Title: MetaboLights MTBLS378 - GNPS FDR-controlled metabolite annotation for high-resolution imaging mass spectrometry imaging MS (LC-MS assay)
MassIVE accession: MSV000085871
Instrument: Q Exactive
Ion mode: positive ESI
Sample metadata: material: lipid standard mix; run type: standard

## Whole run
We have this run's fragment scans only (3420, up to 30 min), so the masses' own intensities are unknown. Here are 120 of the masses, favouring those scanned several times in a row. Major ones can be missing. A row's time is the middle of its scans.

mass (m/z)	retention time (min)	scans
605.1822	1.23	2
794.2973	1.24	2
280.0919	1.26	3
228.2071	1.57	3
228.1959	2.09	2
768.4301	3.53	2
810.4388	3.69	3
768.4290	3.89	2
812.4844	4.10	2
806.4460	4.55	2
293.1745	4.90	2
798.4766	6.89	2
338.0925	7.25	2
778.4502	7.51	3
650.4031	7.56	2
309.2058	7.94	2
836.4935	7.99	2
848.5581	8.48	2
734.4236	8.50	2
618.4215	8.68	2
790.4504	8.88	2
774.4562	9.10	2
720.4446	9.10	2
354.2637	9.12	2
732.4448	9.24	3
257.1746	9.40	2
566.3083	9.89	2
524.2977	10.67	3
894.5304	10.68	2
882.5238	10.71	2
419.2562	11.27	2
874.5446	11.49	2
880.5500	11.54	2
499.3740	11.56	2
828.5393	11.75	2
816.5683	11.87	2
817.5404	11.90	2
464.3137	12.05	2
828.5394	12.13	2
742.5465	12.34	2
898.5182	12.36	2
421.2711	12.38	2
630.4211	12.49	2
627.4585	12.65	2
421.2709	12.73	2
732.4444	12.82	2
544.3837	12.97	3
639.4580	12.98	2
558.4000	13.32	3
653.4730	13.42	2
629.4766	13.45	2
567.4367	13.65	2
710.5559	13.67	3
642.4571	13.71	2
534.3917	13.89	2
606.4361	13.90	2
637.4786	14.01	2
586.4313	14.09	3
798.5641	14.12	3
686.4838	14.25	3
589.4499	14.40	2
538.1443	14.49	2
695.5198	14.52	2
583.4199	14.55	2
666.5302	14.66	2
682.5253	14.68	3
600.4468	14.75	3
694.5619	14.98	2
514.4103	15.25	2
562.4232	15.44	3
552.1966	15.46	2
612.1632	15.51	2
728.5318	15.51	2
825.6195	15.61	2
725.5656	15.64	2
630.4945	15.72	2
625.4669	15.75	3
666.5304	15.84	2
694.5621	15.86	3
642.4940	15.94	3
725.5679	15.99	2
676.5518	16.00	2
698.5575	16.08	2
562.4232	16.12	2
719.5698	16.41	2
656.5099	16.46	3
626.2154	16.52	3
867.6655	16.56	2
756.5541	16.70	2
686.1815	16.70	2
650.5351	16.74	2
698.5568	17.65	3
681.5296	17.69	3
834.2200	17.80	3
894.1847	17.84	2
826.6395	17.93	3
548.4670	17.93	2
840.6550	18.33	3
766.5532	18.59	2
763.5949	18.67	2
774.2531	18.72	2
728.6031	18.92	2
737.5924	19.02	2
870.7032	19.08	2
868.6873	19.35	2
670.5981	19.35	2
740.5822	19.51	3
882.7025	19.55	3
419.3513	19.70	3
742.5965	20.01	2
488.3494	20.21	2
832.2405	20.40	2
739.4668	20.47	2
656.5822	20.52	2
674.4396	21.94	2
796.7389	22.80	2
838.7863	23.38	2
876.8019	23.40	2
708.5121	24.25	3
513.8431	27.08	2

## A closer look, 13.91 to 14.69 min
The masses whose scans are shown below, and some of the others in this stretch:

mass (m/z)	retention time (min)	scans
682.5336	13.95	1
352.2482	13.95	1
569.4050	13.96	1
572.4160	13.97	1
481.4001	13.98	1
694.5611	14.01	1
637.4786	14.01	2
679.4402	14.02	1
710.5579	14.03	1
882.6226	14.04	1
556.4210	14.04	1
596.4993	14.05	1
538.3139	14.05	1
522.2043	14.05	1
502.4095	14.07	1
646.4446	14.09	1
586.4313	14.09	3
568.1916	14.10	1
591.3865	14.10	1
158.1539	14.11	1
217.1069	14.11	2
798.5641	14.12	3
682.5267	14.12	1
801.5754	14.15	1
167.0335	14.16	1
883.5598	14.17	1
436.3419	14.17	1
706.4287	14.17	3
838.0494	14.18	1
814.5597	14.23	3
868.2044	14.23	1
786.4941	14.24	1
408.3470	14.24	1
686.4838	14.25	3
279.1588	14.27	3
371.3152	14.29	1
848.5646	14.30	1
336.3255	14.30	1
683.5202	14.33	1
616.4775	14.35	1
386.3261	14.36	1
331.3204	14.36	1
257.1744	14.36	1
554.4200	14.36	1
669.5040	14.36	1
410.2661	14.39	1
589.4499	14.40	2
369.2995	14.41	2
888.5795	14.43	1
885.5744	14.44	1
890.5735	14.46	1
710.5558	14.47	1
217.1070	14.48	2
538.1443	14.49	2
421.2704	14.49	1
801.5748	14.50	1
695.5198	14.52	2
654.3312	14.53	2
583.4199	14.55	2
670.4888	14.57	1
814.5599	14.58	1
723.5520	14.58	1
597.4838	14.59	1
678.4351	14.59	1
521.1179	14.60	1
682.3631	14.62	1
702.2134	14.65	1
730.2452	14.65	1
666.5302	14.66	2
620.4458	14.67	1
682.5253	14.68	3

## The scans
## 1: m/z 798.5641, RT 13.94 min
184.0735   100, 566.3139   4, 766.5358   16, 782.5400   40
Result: C44H81NO9P+; most likely C44H80NO9P as [M+H]+. No structure assigned. (p = 0.81).
Peaks: 766.5358 C43H77NO8P+ (CH4O lost)

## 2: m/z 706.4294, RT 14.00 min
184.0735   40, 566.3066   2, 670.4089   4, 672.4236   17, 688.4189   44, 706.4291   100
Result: Ion formula probably C35H65NO11P+.
Peaks: 706.4291 precursor; 688.4189 C35H63NO10P+ (H2O lost); 670.4089 C35H61NO9P+ (2 H2O lost)

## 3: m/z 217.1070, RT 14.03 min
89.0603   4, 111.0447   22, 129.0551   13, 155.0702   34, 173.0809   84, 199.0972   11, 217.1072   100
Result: [M+H]+ of C10H16O5; a weak lead is Lactone G (AA-DEG), O=C1CCCCC(=O)OCCOCCO1 or something close to it. (p = 0.63).
Candidates, with the chance of each: Lactone G (AA-DEG), O=C1CCCCC(=O)OCCOCCO1 as [M+H]+ (0.32); bis(2-hydroxyethyl) hexanedioate, O=C(CCCCC(=O)OCCO)OCCO as [M+H-H2O]+ (0.07); 6-[2-(2-hydroxyethoxy)ethoxy]-6-oxohexanoic acid, O=C(O)CCCCC(=O)OCCOCCO as [M+H-H2O]+ (0.06); not listed (0.55)
Peaks: 217.1072 precursor; 199.0972 C10H15O4+ (H2O lost); 173.0809 C8H13O4+ (C2H4O lost); 155.0702 C8H11O3+ (C2H6O2 lost); 129.0551 C6H9O3+ (C4H8O2 lost); 111.0447 C6H7O2+; 89.0603 C4H9O2+

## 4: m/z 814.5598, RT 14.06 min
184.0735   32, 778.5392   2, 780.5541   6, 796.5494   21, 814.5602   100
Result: Ion formula probably C44H81NO10P+. (p = 0.83). Likely class: Glycerophospholipids.
Peaks: 814.5602 precursor; 796.5494 C44H79NO9P+ (H2O lost); 778.5392 C44H77NO8P+ (2 H2O lost)

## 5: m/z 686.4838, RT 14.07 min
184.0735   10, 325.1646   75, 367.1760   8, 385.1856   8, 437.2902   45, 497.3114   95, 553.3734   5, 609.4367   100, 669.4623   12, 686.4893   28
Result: Candidate ion formulas, none certain: C37H68NO10+, score 0.09.

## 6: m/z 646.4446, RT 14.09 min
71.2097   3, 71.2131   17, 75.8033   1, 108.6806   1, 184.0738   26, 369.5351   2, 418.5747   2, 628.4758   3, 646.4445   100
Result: A weak lead: PC 26:2, C34H64NO8P, [M+H]+. A better scan would help confirm this. (p = 0.59)

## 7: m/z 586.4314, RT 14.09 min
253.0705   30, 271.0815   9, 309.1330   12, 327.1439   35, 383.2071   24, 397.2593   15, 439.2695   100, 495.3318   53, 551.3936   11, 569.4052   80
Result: Losses from the precursor: H2O + NH3 to 551.3936.

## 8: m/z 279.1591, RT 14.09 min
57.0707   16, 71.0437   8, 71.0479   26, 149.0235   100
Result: Ion formula probably C16H23O4+. A better scan would help confirm this. (p = 0.57).
Peaks: 149.0235 C8H5O3+; 57.0707 C4H9+

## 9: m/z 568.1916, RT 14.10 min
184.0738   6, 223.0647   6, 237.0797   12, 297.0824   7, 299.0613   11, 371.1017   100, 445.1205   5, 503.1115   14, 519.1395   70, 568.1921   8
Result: Likely siloxane background ion. A better scan would help confirm this. (p = 0.89)

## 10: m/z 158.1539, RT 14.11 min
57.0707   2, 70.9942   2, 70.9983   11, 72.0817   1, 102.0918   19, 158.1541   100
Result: C9H20NO+; most likely C9H19NO as [M+H]+. No structure assigned. (p = 0.80).
Peaks: 158.1541 precursor; 102.0918 C5H12NO+ (C4H8 lost); 72.0817 C4H10N+ (C5H10O lost); 57.0707 C4H9+

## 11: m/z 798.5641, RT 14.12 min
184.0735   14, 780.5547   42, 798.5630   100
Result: C44H81NO9P+; most likely C44H80NO9P as [M+H]+. No structure assigned. (p = 0.90). Likely class: Glycerophospholipids.
Peaks: 798.5630 precursor; 780.5547 C44H79NO8P+ (H2O lost)

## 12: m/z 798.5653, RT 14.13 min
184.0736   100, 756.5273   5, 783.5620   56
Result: Ion formula probably C44H81NO9P+. (p = 0.59)

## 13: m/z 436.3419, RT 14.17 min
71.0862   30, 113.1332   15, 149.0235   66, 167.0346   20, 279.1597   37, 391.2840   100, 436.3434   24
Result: C26H46NO4+; most likely C26H42O4 as [M+NH4]+. No structure assigned. (p = 0.93). Likely class: Benzene and substituted derivatives.
Peaks: 436.3434 precursor; 391.2840 C24H39O4+ (C2H7N lost); 279.1597 C16H23O4+; 167.0346 C8H7O4+; 149.0235 C8H5O3+; 113.1332 C8H17+; 71.0862 C5H11+

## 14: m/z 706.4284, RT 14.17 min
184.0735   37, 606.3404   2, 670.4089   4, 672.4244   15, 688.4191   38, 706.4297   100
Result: Candidate ion formulas, none certain: C33H66NNaO11P+, score 0.18.

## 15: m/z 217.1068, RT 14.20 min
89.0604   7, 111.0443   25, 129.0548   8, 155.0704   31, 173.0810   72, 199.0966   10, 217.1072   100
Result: [M+H]+ of C10H16O5; a weak lead is Lactone G (AA-DEG), O=C1CCCCC(=O)OCCOCCO1 or something close to it. (p = 0.64).
Candidates, with the chance of each: Lactone G (AA-DEG), O=C1CCCCC(=O)OCCOCCO1 as [M+H]+ (0.32); bis(2-hydroxyethyl) hexanedioate, O=C(CCCCC(=O)OCCO)OCCO as [M+H-H2O]+ (0.07); 6-[2-(2-hydroxyethoxy)ethoxy]-6-oxohexanoic acid, O=C(O)CCCCC(=O)OCCOCCO as [M+H-H2O]+ (0.06); not listed (0.55)
Peaks: 217.1072 precursor; 199.0966 C10H15O4+ (H2O lost); 173.0810 C8H13O4+ (C2H4O lost); 155.0704 C8H11O3+ (C2H6O2 lost); 129.0548 C6H9O3+ (C4H8O2 lost); 111.0443 C6H7O2+; 89.0604 C4H9O2+

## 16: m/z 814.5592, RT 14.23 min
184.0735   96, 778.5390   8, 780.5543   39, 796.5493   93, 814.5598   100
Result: Ion formula probably C44H81NO10P+. (p = 0.83).
Peaks: 814.5598 precursor; 796.5493 C44H79NO9P+ (H2O lost); 778.5390 C44H77NO8P+ (2 H2O lost)

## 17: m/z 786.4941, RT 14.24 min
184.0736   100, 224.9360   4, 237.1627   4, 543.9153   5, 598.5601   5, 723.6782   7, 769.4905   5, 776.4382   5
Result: A weak lead: PS 35:4;O, C41H72NO11P, [M+H]+. (p = 0.60).
Peaks: 237.1627 C11H26O3P+

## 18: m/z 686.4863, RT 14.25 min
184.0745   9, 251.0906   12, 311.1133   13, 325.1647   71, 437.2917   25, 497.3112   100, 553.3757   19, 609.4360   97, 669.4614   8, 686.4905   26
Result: Not annotated.

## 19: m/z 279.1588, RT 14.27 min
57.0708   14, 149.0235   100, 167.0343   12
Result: [M+H]+ of C16H22O4; a weak lead is MEHP, CCCCC(CC)COC(=O)c1ccccc1C(=O)O or something close to it. (p = 0.66).
Candidates for C16H22O4 [M+H]+, with the chance of each: MEHP, CCCCC(CC)COC(=O)c1ccccc1C(=O)O (0.33); Octyl hydrogen phthalate, CCCCCCCCOC(=O)c1ccccc1C(=O)O (0.04); not listed (0.63)
Peaks: 167.0343 C8H7O4+; 149.0235 C8H5O3+; 57.0708 C4H9+

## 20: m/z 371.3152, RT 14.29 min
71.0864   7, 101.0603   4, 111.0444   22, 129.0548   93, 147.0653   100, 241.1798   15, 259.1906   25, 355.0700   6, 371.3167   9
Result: [M+H]+ of C22H42O4; best candidate, uncertain: Di(2-ethylhexyl) adipate, CCCCC(CC)COC(=O)CCCCC(=O)OCC(CC)CCCC. (p = 0.70). Likely class: Fatty Acyls.
Candidates for C22H42O4 [M+H]+, with the chance of each: Di(2-ethylhexyl) adipate, CCCCC(CC)COC(=O)CCCCC(=O)OCC(CC)CCCC (0.70); bis(2,2,4-trimethylpentyl) hexanedioate, CC(C)CC(C)(C)COC(=O)CCCCC(=O)OCC(C)(C)CC(C)C (0.05); Dioctyl adipate, CCCCCCCCOC(=O)CCCCC(=O)OCCCCCCCC (0.04); not listed (0.21)
Peaks: 371.3167 precursor; 259.1906 C14H27O4+; 241.1798 C14H25O3+; 147.0653 C6H11O4+; 129.0548 C6H9O3+; 111.0444 C6H7O2+; 101.0603 C5H9O2+; 71.0864 C5H11+

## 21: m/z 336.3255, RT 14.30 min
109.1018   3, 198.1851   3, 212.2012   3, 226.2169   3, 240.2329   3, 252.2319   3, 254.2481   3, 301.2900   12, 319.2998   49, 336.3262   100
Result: Fragments with one fitting formula: 109.1018 C8H13+.

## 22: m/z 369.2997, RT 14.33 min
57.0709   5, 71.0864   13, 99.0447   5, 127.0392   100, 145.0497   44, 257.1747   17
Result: C22H41O4+; most likely C22H40O4 as [M+H]+. No structure assigned. (p = 0.96).
Peaks: 257.1747 C14H25O4+; 145.0497 C6H9O4+; 127.0392 C6H7O3+; 99.0447 C5H7O2+; 71.0864 C5H11+; 57.0709 C4H9+

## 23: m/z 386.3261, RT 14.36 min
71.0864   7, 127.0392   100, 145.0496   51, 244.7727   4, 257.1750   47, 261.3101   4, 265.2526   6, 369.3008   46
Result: Comes out with scan 22, and the two masses fit one molecule, C22H40O4, as [M+H]+ there and [M+NH4]+ here. That would make the ion C22H44NO4+.
Peaks: 369.3008 C22H41O4+ (NH3 lost); 265.2526 C18H33O+; 257.1750 C14H25O4+; 145.0496 C6H9O4+; 127.0392 C6H7O3+; 71.0864 C5H11+

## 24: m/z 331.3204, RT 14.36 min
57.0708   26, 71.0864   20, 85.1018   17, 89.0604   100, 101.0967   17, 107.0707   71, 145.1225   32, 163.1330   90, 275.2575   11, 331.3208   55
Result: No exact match. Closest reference: 3,6,9,12-Tetraoxatetracosan-1-ol, CCCCCCCCCCCCOCCOCCOCCOCCO ([M+H]+ 363.3105), shifted by -31.9898 (-O2). So [M+H]+ of C20H42O3. The scaffold is a hypothesis.
Peaks: 331.3208 precursor; 163.1330 C8H19O3+; 145.1225 C8H17O2+; 107.0707 C4H11O3+; 101.0967 C6H13O+; 85.1018 C6H13+; 71.0864 C5H11+; 57.0708 C4H9+

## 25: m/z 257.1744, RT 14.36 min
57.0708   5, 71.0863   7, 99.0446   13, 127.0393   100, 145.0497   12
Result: Ion formula probably C14H25O4+. (p = 0.67).
Peaks: 145.0497 C6H9O4+; 127.0393 C6H7O3+; 99.0446 C5H7O2+; 71.0863 C5H11+; 57.0708 C4H9+

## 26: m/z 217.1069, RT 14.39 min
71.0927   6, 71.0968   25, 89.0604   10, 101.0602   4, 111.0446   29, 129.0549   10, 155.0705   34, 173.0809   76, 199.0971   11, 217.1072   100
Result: [M+H]+ of C10H16O5; best candidate, uncertain: Lactone G (AA-DEG), O=C1CCCCC(=O)OCCOCCO1. A better scan would help confirm this. (p = 0.51).
Candidates for C10H16O5 [M+H]+, with the chance of each: Lactone G (AA-DEG), O=C1CCCCC(=O)OCCOCCO1 (0.51); not listed (0.49)
Peaks: 217.1072 precursor; 199.0971 C10H15O4+ (H2O lost); 173.0809 C8H13O4+ (C2H4O lost); 155.0705 C8H11O3+ (C2H6O2 lost); 129.0549 C6H9O3+ (C4H8O2 lost); 111.0446 C6H7O2+; 101.0602 C5H9O2+; 89.0604 C4H9O2+

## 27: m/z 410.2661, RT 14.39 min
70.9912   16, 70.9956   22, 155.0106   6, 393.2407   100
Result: Candidate ion formulas, none certain: C27H34F2N+, score 0.15.

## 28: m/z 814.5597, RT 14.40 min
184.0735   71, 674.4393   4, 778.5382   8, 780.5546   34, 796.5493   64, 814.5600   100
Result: Ion formula probably C44H81NO10P+. (p = 0.83). Likely class: Glycerophospholipids.
Peaks: 814.5600 precursor; 796.5493 C44H79NO9P+ (H2O lost); 778.5382 C44H77NO8P+ (2 H2O lost); 674.4393 C35H65NO9P+

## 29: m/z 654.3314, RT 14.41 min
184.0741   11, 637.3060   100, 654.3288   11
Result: Ion formula probably C37H44N5O6+.

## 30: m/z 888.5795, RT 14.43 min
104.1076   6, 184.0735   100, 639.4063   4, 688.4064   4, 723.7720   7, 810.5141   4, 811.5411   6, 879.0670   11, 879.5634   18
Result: Ion formula probably C50H83NO10P+. (p = 0.73).
Peaks: 104.1076 C5H14NO+

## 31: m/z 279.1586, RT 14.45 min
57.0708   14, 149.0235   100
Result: Ion formula probably C14H24NaO4+. This ion alone may not settle the call.

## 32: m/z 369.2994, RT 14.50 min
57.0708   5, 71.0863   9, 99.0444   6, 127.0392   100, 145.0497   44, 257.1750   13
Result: C22H41O4+; most likely C22H40O4 as [M+H]+. No structure assigned. (p = 0.96). Likely class: Fatty Acyls.
Peaks: 257.1750 C14H25O4+; 145.0497 C6H9O4+; 127.0392 C6H7O3+; 99.0444 C5H7O2+; 71.0863 C5H11+; 57.0708 C4H9+

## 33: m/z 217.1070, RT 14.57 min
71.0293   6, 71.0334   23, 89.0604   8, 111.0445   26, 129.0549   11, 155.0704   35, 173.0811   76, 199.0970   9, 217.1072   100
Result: [M+H]+ of C10H16O5; a weak lead is Lactone G (AA-DEG), O=C1CCCCC(=O)OCCOCCO1 or something close to it. (p = 0.62).
Candidates, with the chance of each: Lactone G (AA-DEG), O=C1CCCCC(=O)OCCOCCO1 as [M+H]+ (0.31); bis(2-hydroxyethyl) hexanedioate, O=C(CCCCC(=O)OCCO)OCCO as [M+H-H2O]+ (0.07); 6-[2-(2-hydroxyethoxy)ethoxy]-6-oxohexanoic acid, O=C(O)CCCCC(=O)OCCOCCO as [M+H-H2O]+ (0.06); not listed (0.56)
Peaks: 217.1072 precursor; 199.0970 C10H15O4+ (H2O lost); 173.0811 C8H13O4+ (C2H4O lost); 155.0704 C8H11O3+ (C2H6O2 lost); 129.0549 C6H9O3+ (C4H8O2 lost); 111.0445 C6H7O2+; 89.0604 C4H9O2+

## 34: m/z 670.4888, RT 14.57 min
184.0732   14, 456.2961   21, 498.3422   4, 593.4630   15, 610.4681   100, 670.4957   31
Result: Candidate ion formulas, none certain: C37H68NO9+, score 0.15.

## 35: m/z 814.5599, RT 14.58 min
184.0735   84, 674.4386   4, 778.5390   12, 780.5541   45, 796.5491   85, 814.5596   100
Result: Ion formula probably C44H81NO10P+. (p = 0.83). Likely class: Glycerophospholipids.
Peaks: 814.5596 precursor; 796.5491 C44H79NO9P+ (H2O lost); 778.5390 C44H77NO8P+ (2 H2O lost); 674.4386 C35H65NO9P+

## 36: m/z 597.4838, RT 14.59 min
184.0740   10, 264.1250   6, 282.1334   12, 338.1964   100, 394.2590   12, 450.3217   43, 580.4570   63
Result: Losses from the precursor: NH3 to 580.4570.

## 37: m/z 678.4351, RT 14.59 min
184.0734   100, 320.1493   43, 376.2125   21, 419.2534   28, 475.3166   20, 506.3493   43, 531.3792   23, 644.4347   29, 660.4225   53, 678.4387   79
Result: Losses from the precursor: H2O to 660.4225. Candidate ion formulas, none certain: C36H60N3O9+, score 0.63. Top candidate: [M+H]+ of C36H59N3O9. Under C36H60N3O9+: assigned ions: 660.4225 C36H58N3O8+, 531.3792 C31H51N2O5+, 506.3493 C29H48NO6+, 475.3166 C27H43N2O5+, 419.2534 C23H35N2O5+, 376.2125 C21H30NO5+, 320.1493 C17H22NO5+.

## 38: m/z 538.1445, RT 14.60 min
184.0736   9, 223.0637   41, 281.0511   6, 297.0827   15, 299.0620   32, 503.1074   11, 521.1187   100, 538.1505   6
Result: Likely siloxane background ion. (p = 0.95)

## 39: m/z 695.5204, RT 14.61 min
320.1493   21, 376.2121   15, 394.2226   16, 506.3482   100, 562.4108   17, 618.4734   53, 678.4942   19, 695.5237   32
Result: Unassigned.

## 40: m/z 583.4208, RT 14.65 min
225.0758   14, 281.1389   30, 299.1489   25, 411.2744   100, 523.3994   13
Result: Losses from the precursor: C2H4O2 to 523.3994. Candidate ion formulas, none certain: C33H59O8+, score 0.27.

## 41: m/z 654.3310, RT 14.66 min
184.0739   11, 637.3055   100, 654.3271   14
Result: Not annotated.

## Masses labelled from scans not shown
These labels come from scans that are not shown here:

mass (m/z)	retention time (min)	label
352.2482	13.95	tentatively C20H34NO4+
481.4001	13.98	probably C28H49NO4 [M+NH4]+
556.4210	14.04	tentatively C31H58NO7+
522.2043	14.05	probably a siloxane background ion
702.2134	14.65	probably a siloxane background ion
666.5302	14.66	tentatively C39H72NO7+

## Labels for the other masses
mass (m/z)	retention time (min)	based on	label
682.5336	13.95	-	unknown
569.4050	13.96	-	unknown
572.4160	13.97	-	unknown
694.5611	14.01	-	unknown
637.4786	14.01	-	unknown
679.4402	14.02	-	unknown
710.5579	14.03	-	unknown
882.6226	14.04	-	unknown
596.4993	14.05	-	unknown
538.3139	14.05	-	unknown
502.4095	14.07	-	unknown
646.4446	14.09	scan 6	tentatively PC 26:2, C34H64NO8P [M+H]+
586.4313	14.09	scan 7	unknown
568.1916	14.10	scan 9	probably a siloxane background ion
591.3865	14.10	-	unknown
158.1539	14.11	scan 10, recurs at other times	probably C9H19NO [M+H]+ (perhaps background, or a peak's tail)
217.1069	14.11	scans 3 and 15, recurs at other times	tentatively Lactone G (AA-DEG) or an isomer, C10H16O5 [M+H]+, usually a lab contaminant (perhaps background, or a peak's tail)
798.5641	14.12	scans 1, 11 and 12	probably C44H80NO9P [M+H]+
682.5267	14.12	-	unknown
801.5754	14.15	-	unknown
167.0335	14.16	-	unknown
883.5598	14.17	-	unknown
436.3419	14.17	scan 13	probably C26H42O4 [M+NH4]+
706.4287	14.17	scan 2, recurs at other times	tentatively C35H65NO11P+ (perhaps background, or a peak's tail)
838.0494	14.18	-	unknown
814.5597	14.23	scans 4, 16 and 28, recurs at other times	tentatively C44H81NO10P+ (perhaps background, or a peak's tail)
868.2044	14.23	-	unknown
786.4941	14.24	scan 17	tentatively PS 35:4;O, C41H72NO11P [M+H]+
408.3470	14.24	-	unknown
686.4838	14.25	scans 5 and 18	unknown
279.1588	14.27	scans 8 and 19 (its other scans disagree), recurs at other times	tentatively MEHP or an isomer, C16H22O4 [M+H]+, usually a lab contaminant (perhaps background, or a peak's tail)
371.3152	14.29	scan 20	tentatively Di(2-ethylhexyl) adipate, C22H42O4 [M+H]+, usually a lab contaminant
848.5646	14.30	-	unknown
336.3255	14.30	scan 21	unknown
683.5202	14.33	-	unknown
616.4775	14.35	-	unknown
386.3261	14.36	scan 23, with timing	probably [M+NH4]+ of the molecule that gives 369.2995 (C22H40O4)
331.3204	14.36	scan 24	probably C20H42O3 [M+H]+
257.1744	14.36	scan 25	tentatively C14H25O4+
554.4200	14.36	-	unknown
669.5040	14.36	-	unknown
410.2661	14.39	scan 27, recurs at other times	unknown (perhaps background, or a peak's tail)
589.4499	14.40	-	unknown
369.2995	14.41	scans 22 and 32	probably C22H40O4 [M+H]+
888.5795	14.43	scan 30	tentatively C50H83NO10P+
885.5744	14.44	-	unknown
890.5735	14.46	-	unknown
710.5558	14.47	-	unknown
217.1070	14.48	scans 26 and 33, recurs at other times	tentatively Lactone G (AA-DEG), C10H16O5 [M+H]+, usually a lab contaminant (perhaps background, or a peak's tail)
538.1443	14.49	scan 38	probably a siloxane background ion
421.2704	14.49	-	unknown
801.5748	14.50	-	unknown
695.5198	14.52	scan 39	unknown
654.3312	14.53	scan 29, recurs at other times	tentatively C37H44N5O6+ (perhaps background, or a peak's tail)
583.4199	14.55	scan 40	unknown
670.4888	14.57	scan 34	unknown
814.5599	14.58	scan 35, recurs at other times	tentatively C44H81NO10P+ (perhaps background, or a peak's tail)
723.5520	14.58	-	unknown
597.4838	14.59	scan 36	unknown
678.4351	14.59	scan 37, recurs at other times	unknown (perhaps background, or a peak's tail)
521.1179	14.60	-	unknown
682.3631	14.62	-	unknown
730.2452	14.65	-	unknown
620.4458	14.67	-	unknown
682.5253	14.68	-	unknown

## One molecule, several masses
- At 14.41 min, 2 masses probably come from one molecule, C22H40O4: 369.2995 [M+H]+ and 386.3261 [M+NH4]+.